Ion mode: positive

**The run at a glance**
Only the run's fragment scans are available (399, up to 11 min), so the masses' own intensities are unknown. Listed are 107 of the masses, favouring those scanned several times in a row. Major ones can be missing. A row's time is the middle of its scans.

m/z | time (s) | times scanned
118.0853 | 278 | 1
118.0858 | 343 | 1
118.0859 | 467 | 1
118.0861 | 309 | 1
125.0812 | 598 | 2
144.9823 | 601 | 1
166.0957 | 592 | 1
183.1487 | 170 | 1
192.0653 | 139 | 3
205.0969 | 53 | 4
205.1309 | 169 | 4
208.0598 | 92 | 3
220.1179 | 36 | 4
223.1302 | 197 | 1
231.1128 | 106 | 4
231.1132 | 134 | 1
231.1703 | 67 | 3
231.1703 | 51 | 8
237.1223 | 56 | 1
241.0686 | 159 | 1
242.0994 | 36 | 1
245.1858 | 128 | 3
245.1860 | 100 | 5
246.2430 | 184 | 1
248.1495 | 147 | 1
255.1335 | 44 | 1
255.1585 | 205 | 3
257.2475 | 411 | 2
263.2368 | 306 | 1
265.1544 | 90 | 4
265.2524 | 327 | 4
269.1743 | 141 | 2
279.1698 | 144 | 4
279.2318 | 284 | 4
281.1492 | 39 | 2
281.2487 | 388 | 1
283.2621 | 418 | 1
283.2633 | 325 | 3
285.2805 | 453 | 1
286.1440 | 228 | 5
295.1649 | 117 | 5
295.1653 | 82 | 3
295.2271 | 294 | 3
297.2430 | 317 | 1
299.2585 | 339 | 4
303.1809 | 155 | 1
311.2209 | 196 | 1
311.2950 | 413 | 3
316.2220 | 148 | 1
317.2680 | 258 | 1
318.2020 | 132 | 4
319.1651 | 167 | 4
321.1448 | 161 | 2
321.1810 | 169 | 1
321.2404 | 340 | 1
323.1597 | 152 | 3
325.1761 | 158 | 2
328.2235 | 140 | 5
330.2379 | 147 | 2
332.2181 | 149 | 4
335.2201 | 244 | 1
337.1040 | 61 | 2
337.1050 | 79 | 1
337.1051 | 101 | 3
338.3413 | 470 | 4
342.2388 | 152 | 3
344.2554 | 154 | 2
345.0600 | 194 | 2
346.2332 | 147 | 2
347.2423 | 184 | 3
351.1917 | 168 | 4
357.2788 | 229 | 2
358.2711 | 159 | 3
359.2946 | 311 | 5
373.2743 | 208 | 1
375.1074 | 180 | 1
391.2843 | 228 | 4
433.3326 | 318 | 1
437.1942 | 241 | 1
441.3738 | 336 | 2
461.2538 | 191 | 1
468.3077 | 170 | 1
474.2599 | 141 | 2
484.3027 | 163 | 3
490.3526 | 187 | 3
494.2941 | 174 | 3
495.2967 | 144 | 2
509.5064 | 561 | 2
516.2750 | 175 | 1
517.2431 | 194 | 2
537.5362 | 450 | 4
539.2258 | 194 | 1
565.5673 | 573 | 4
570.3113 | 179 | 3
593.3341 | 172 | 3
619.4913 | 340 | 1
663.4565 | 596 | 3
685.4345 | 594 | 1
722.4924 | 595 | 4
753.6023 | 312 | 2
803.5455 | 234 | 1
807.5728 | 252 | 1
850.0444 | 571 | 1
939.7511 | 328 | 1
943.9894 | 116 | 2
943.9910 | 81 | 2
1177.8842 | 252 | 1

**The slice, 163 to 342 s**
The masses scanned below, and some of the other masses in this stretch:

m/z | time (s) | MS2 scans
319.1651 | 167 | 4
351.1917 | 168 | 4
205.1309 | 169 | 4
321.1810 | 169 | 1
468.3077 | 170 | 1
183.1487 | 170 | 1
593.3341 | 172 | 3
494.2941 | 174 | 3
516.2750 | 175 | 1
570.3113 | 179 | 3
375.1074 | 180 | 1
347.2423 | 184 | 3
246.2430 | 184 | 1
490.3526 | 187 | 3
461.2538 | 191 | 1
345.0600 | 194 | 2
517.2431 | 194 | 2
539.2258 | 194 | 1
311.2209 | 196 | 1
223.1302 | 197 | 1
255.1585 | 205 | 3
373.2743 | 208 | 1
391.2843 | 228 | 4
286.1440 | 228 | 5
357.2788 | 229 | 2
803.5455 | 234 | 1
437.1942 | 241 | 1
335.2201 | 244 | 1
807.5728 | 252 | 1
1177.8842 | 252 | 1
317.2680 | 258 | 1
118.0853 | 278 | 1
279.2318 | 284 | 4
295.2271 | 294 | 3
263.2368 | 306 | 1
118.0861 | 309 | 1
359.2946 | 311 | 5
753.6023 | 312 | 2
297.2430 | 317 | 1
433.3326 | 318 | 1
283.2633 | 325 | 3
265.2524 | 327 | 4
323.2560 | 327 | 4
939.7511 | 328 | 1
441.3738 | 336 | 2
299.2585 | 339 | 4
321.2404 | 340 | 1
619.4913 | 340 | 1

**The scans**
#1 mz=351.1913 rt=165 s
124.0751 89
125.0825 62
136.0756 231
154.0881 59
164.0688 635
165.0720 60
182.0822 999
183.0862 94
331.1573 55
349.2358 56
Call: Ion C18H27N2O5+, likely [M+H]+ of C18H26N2O5; structure open. This scan alone may not settle the call. Estimated probability 0.71.
Assigned peaks: 182.0822: C9H12NO3+ (C9H15NO2 lost) | 136.0756: C8H10NO+ | 124.0751: C7H10NO+

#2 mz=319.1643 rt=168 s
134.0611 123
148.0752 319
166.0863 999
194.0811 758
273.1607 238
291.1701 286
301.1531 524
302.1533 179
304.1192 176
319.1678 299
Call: Ion C17H23N2O4+, likely [M+H]+ of C17H22N2O4; structure open. Estimated probability 0.89.
Assigned peaks: 319.1678: precursor | 301.1531: C17H21N2O3+ (H2O lost) | 291.1701: C16H23N2O3+ (CO lost) | 273.1607: C16H21N2O2+ (CH2O2 lost) | 194.0811: C10H12NO3+ (C7H11NO lost) | 166.0863: C9H12NO2+ (C8H11NO2 lost) | 148.0752: C9H10NO+ (C8H13NO3 lost)

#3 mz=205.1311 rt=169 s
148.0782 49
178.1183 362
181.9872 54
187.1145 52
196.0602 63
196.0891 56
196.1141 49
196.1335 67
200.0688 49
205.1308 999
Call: Ion formula C10H18N2NaO+; adduct and structure open. This scan alone may not settle the call.

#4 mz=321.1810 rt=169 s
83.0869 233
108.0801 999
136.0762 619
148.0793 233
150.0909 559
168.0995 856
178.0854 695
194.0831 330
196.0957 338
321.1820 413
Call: Tentative composition C17H25N2O4+. Estimated probability 0.56.
Assigned peaks: 321.1820: precursor | 196.0957: C10H14NO3+ (C7H11NO lost) | 178.0854: C10H12NO2+ (C7H13NO2 lost) | 150.0909: C9H12NO+ (C8H13NO3 lost) | 136.0762: C8H10NO+ (C9H15NO3 lost) | 108.0801: C7H10N+

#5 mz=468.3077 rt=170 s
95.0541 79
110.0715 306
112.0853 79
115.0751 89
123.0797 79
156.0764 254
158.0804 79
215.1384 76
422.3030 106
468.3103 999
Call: Neutral losses: CH2O2 to 422.3030. Formula: undetermined. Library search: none.

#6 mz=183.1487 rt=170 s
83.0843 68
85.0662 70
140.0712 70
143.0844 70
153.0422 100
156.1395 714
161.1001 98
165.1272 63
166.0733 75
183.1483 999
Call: Ion formula C10H19N2O+; adduct and structure open. This scan alone may not settle the call.

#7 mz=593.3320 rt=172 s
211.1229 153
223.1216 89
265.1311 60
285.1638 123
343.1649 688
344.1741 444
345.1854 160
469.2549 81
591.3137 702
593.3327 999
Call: Ion C33H45N4O6+, likely [M+H]+ of C33H44N4O6; structure open. This scan alone may not settle the call. Estimated probability 0.82.
Possible structures for C33H44N4O6 [M+H]+ (probability): CCC1=C(C)C(=O)NC1CC1=NC(=Cc2[nH]c(CC3NC(=O)C(CC)C3C)c(C)c2CCC(=O)O)C(CCC(=O)O)=C1C (in silico), p=10% | CCC=C(C)C(Cc1[nH]c(C=C2N=C(CC3NC(=O)C(C)=C3CC)C(C)=C2CCC(=O)O)c(CCC(=O)O)c1C)NC=O, p=3% | something else, p=87%
Assigned peaks: 593.3327: precursor | 469.2549: C28H37O6+ (C5H8N4 lost) | 345.1854: C24H25O2+ | 344.1741: C22H22N3O+ | 343.1649: C19H23N2O4+ | 285.1638: C22H21+ | 223.1216: C15H15N2+ | 211.1229: C14H15N2+

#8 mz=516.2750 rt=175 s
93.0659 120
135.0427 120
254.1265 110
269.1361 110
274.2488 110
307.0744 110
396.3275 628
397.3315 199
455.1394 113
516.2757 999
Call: Tentative composition C27H43NNaO5S+. Another ion of the same compound would help confirm this.

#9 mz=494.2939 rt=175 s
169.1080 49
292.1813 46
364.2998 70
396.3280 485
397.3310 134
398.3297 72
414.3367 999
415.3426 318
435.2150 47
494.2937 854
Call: Ion C27H44NO5S+, likely [M+H]+ of C27H43NO5S; structure open. Estimated probability 0.76.
Assigned peaks: 494.2937: precursor | 414.3367: C27H44NO2+ (SO3 lost) | 396.3280: C27H42NO+ (H2O4S lost) | 364.2998: C26H38N+

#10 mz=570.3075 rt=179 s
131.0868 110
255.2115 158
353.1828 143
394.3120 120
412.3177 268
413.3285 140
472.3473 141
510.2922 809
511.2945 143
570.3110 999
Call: Ion C29H48NO8S+, likely [M+H]+ of C29H47NO8S; structure open.

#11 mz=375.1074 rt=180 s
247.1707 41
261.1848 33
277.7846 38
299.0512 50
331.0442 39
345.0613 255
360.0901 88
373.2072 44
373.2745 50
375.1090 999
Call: Ion formula C19H19O8+; adduct and structure open.

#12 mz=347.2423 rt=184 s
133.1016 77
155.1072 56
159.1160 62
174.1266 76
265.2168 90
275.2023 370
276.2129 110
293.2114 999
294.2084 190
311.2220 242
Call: Ion C18H35O6+, likely [M+H]+ of C18H34O6; structure open. Estimated probability 0.95. Class: Fatty Acyls.
Possible structures for C18H34O6 [M+H]+ (probability): Phloionic acid, O=C(O)CCCCCCCC(O)C(O)CCCCCCCC(=O)O, p=46% | 13-(2,3-dihydroxycyclopentyl)-6,7-dihydroxytridecanoic acid, O=C(O)CCCCC(O)C(O)CCCCCCC1CCC(O)C1O, p=3% | something else, p=51%
Assigned peaks: 311.2220: C18H31O4+ (2 H2O lost) | 293.2114: C18H29O3+ (3 H2O lost) | 265.2168: C17H29O2+ | 159.1160: C12H15+ | 155.1072: C9H15O2+ (C9H20O4 lost) | 133.1016: C10H13+

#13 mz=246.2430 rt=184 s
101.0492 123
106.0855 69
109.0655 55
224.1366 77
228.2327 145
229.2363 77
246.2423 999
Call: Ion C14H32NO2+, likely [M+H]+ of C14H31NO2; structure open.

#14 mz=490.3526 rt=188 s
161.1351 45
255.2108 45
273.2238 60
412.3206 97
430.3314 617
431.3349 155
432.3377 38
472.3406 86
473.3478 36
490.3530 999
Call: Ion C29H48NO5+, likely [M+H]+ of C29H47NO5; structure open. Estimated probability 0.89.
Possible structures for C29H47NO5 [M+H]+ (probability): CC(=O)OC1CC(CO)CNC12OC1CC3C4CCC5CC(O)CCC5(C)C4CCC3(C)C1C2C (in silico), p=15% | CC(=O)OC1CCC2(C)C(CCC3C2CCC2(C)C3CC3OC4(NCC(CO)CC4O)C(C)C32)C1 (in silico), p=3% | something else, p=82%
Assigned peaks: 490.3530: precursor | 472.3406: C29H46NO4+ (H2O lost) | 430.3314: C27H44NO3+ (C2H4O2 lost) | 412.3206: C27H42NO2+ (C2H6O3 lost) | 255.2108: C19H27+

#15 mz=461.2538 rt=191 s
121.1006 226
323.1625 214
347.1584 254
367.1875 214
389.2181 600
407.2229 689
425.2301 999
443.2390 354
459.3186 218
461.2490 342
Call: Tentative composition C26H37O7+. This scan alone may not settle the call. Much of the strong signal is not assigned to this ion.

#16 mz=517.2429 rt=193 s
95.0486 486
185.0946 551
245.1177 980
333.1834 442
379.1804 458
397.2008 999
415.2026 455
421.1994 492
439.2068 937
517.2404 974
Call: Tentative composition C28H37O9+. Estimated probability 0.80.
Assigned peaks: 517.2404: precursor | 421.1994: C26H29O5+ | 397.2008: C24H29O5+ (C4H8O4 lost) | 333.1834: C23H25O2+ (C5H12O7 lost) | 245.1177: C15H17O3+ | 95.0486: C6H7O+

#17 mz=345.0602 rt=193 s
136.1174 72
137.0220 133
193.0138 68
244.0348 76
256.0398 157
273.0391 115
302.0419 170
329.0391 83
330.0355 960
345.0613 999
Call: Tentative composition C17H13O8+. Estimated probability 0.84.
Possible structures for C17H12O8 [M+H]+ (probability): COc1cc2c(=O)oc3c(OC)c(O)cc4c(=O)oc(c1OC)c2c34, p=7% | COc1c(-c2ccc(O)c(O)c2)oc2c3oc(c3O)c(OC)c2c1=O, p=3% | 5,3',4'-Trihydroxy-3-methoxy-6,7-methylenedioxyflavone, COc1c(-c2ccc(O)c(O)c2)oc2cc3c(c(O)c2c1=O)OCO3, p=3% | something else, p=87%
Assigned peaks: 345.0613: precursor | 330.0355: C16H10O8+• | 302.0419: C15H10O7+• | 273.0391: C14H9O6+ (C3H4O2 lost) | 193.0138: C9H5O5+ (C8H8O3 lost)

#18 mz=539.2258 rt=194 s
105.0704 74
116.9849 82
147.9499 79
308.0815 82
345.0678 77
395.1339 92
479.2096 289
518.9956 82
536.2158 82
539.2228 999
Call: Ion formula C28H36NaO9+; adduct and structure open. Another ion of the same compound would help confirm this.

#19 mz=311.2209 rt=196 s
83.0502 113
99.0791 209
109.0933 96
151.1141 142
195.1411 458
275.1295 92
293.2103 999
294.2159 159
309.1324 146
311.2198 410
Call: Ion C18H31O4+, likely [M+H]+ of C18H30O4; structure open.

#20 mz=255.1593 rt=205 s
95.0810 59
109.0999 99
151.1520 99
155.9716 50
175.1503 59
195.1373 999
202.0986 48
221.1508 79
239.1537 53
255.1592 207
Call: Ion C14H23O4+, likely [M+H]+ of C14H22O4; structure open. Estimated probability 0.78.
Assigned peaks: 255.1592: precursor | 195.1373: C12H19O2+ (C2H4O2 lost) | 109.0999: C8H13+ (C6H10O4 lost)

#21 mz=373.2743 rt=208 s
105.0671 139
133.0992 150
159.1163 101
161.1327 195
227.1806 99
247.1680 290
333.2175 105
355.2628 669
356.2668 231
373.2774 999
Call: Neutral losses: H2O to 355.2628. Small ions: 161.1327 C12H17+, 159.1163 C12H15+. Formula: undetermined. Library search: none.

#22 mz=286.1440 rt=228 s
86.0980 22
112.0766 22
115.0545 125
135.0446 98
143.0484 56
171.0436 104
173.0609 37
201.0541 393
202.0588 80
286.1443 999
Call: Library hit: Piperine; C17H19NO3; [M+H]+; O=C(C=CC=Cc1ccc2c(c1)OCO2)N1CCCCC1. Belongs to Alkaloids and derivatives.
Assigned peaks: 286.1443: precursor | 201.0541: C12H9O3+ from *C(=O)C=CC=Cc1ccc2c(c1)OCO2 | 171.0436: C11H7O2+ (C6H13NO lost) | 143.0484: C10H7O+ (C7H13NO2 lost) | 135.0446: C8H7O2+ (C9H13NO lost) | 115.0545: C9H7+ (C8H13NO3 lost) | 112.0766: C6H10NO+ from *C(=O)N1CCCCC1

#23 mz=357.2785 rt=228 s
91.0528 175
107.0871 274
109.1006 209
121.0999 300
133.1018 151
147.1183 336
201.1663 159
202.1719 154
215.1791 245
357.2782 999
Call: Ion formula C24H37O2+; adduct and structure open.

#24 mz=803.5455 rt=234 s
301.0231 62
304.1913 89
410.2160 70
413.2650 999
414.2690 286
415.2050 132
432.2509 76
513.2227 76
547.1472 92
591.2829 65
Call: Ion formula C48H76NaO8+; adduct and structure open. Estimated probability 0.96. Class: Steroids and steroid derivatives.
Assigned peaks: 413.2650: C24H38NaO4+

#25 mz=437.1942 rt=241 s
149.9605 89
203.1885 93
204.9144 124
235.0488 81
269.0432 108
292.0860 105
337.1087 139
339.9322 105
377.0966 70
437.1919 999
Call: Tentative composition C24H30NaO6+. This scan alone may not settle the call.

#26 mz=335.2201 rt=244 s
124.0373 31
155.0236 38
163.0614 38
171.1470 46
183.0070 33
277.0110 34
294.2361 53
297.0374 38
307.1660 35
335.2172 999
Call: Tentative composition C18H32NaO4+. This scan alone may not settle the call.

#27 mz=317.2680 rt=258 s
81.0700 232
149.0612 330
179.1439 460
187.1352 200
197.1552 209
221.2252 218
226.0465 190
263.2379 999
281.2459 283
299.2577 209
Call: [M+H]+ of C18H36O4; a weak lead is 9,10-Dihydroxystearic acid, CCCCCCCCC(O)C(O)CCCCCCCC(=O)O or something close to it. Much of the strong signal is not assigned to this ion.

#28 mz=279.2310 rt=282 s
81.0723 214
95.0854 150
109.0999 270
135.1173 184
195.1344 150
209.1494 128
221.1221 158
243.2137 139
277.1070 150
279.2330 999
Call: Ion formula C18H31O2+; adduct and structure open.

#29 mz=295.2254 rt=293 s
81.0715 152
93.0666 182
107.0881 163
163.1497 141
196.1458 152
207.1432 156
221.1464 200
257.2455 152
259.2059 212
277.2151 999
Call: Neutral losses: H2O to 277.2151. Candidate ion formulas, none certain: C18H31O3+, score 0.87. The first would be C18H30O3 as [M+H]+. Under C18H31O3+: peaks explained: 277.2151 C18H29O2+, 259.2059 C18H27O+. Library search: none.

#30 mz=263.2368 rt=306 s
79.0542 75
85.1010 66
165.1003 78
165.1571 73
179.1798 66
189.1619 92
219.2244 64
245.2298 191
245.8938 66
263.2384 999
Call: Tentative composition C18H31O+.

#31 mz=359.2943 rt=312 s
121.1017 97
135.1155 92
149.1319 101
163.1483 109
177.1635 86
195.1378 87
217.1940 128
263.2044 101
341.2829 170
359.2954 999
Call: Ion formula C24H39O2+; adduct and structure open.

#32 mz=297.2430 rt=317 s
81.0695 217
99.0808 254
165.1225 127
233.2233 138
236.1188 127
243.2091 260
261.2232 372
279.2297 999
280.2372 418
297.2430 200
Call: Ion formula C18H33O3+; adduct and structure open. Estimated probability 0.99.
Assigned peaks: 297.2430: precursor | 279.2297: C18H31O2+ (H2O lost) | 243.2091: C18H27+ (3 H2O lost) | 99.0808: C6H11O+ (C12H22O2 lost) | 81.0695: C6H9+

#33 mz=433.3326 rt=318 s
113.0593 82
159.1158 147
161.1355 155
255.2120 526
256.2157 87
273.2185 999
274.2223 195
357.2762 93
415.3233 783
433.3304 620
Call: Ion formula C27H45O4+; adduct and structure open. This scan alone may not settle the call.

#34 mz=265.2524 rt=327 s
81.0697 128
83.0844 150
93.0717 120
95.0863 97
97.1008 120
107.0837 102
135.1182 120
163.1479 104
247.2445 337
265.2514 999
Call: Ion formula C18H33O+; adduct and structure open.

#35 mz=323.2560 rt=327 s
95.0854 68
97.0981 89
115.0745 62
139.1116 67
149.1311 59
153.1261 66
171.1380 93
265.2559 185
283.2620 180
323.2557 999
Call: Ion formula C20H35O3+; adduct and structure open. This scan alone may not settle the call.

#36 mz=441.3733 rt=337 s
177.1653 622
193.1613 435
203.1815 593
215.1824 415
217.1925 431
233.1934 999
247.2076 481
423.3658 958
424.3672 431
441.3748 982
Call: Ion formula C30H49O2+; adduct and structure open. This scan alone may not settle the call.

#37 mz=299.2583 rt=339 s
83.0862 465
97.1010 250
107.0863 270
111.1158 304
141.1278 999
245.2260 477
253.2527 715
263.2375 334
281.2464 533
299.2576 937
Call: Ion formula C18H35O3+; adduct and structure open. Estimated probability 1.00.
Assigned peaks: 299.2576: precursor | 281.2464: C18H33O2+ (H2O lost) | 263.2375: C18H31O+ (2 H2O lost) | 253.2527: C17H33O+ (CH2O2 lost) | 245.2260: C18H29+ (3 H2O lost) | 141.1278: C9H17O+ (C9H18O2 lost) | 111.1158: C8H15+ (C10H20O3 lost) | 107.0863: C8H11+ | 97.1010: C7H13+ | 83.0862: C6H11+

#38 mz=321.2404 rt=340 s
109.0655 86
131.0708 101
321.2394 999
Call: Ion formula C18H34NaO3+; adduct and structure open. Another ion of the same compound would help confirm this. Estimated probability 0.96.
Assigned peaks: 321.2394: precursor | 131.0708: C6H11O3+ (C12H23Na lost) | 109.0655: C7H9O+

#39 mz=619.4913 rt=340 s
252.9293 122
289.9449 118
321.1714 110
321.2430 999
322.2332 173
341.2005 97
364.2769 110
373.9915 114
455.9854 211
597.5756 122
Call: Tentative composition C38H67O6+. This scan alone may not settle the call. Estimated probability 0.79.
Assigned peaks: 321.2430: C20H33O3+ | 321.1714: C18H25O5+

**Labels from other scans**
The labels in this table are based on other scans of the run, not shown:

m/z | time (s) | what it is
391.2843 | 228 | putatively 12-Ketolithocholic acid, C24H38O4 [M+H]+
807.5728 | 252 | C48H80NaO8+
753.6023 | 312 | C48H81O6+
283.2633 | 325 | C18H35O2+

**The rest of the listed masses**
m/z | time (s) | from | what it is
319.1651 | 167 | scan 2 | probably C17H22N2O4 [M+H]+
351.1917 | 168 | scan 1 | probably C18H26N2O5 [M+H]+
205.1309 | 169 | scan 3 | probably C10H18N2NaO+
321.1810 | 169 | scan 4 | tentatively C17H25N2O4+
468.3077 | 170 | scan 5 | no label
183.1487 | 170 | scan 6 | probably C10H19N2O+
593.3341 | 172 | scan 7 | probably C33H44N4O6 [M+H]+
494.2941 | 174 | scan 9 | probably C27H43NO5S [M+H]+
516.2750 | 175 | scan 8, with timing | probably [M+Na]+ of the molecule that gives 494.2941 (C27H43NO5S)
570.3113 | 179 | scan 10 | probably C29H47NO8S [M+H]+
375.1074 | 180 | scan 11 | probably C19H19O8+
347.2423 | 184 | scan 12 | probably C18H34O6 [M+H]+
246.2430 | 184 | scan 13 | probably C14H31NO2 [M+H]+
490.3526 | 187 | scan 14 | probably C29H47NO5 [M+H]+
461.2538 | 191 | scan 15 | tentatively C26H37O7+ (the spectrum may be mixed)
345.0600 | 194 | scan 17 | tentatively C17H13O8+
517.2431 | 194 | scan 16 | tentatively C28H37O9+
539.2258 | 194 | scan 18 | probably C28H36NaO9+
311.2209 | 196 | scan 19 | probably C18H30O4 [M+H]+
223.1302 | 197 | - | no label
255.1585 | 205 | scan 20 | probably C14H22O4 [M+H]+
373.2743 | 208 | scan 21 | no label
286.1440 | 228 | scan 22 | putatively Piperine, C17H19NO3 [M+H]+
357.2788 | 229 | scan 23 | probably C24H37O2+
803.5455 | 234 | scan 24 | C48H76NaO8+
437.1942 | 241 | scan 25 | tentatively C24H30NaO6+
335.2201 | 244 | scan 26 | tentatively C18H32NaO4+
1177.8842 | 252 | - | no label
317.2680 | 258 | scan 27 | tentatively 9,10-Dihydroxystearic acid or an isomer, C18H36O4 [M+H]+ (the spectrum may be mixed)
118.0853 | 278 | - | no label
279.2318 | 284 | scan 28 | probably C18H31O2+
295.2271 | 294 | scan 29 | no label
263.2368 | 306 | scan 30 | tentatively C18H31O+
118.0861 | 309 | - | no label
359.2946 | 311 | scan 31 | probably C24H39O2+
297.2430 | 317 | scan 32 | C18H33O3+
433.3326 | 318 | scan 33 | probably C27H45O4+
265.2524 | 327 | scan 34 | probably C18H33O+
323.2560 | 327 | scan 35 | probably C20H35O3+
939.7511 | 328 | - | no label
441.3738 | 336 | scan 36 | probably C30H49O2+
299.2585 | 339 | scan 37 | C18H35O3+
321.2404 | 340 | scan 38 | probably C18H34NaO3+
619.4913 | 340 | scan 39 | tentatively C38H67O6+

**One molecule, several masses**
- At 174 s, 2 masses probably come from one molecule, C27H43NO5S: 494.2941 [M+H]+ and 516.2750 [M+Na]+.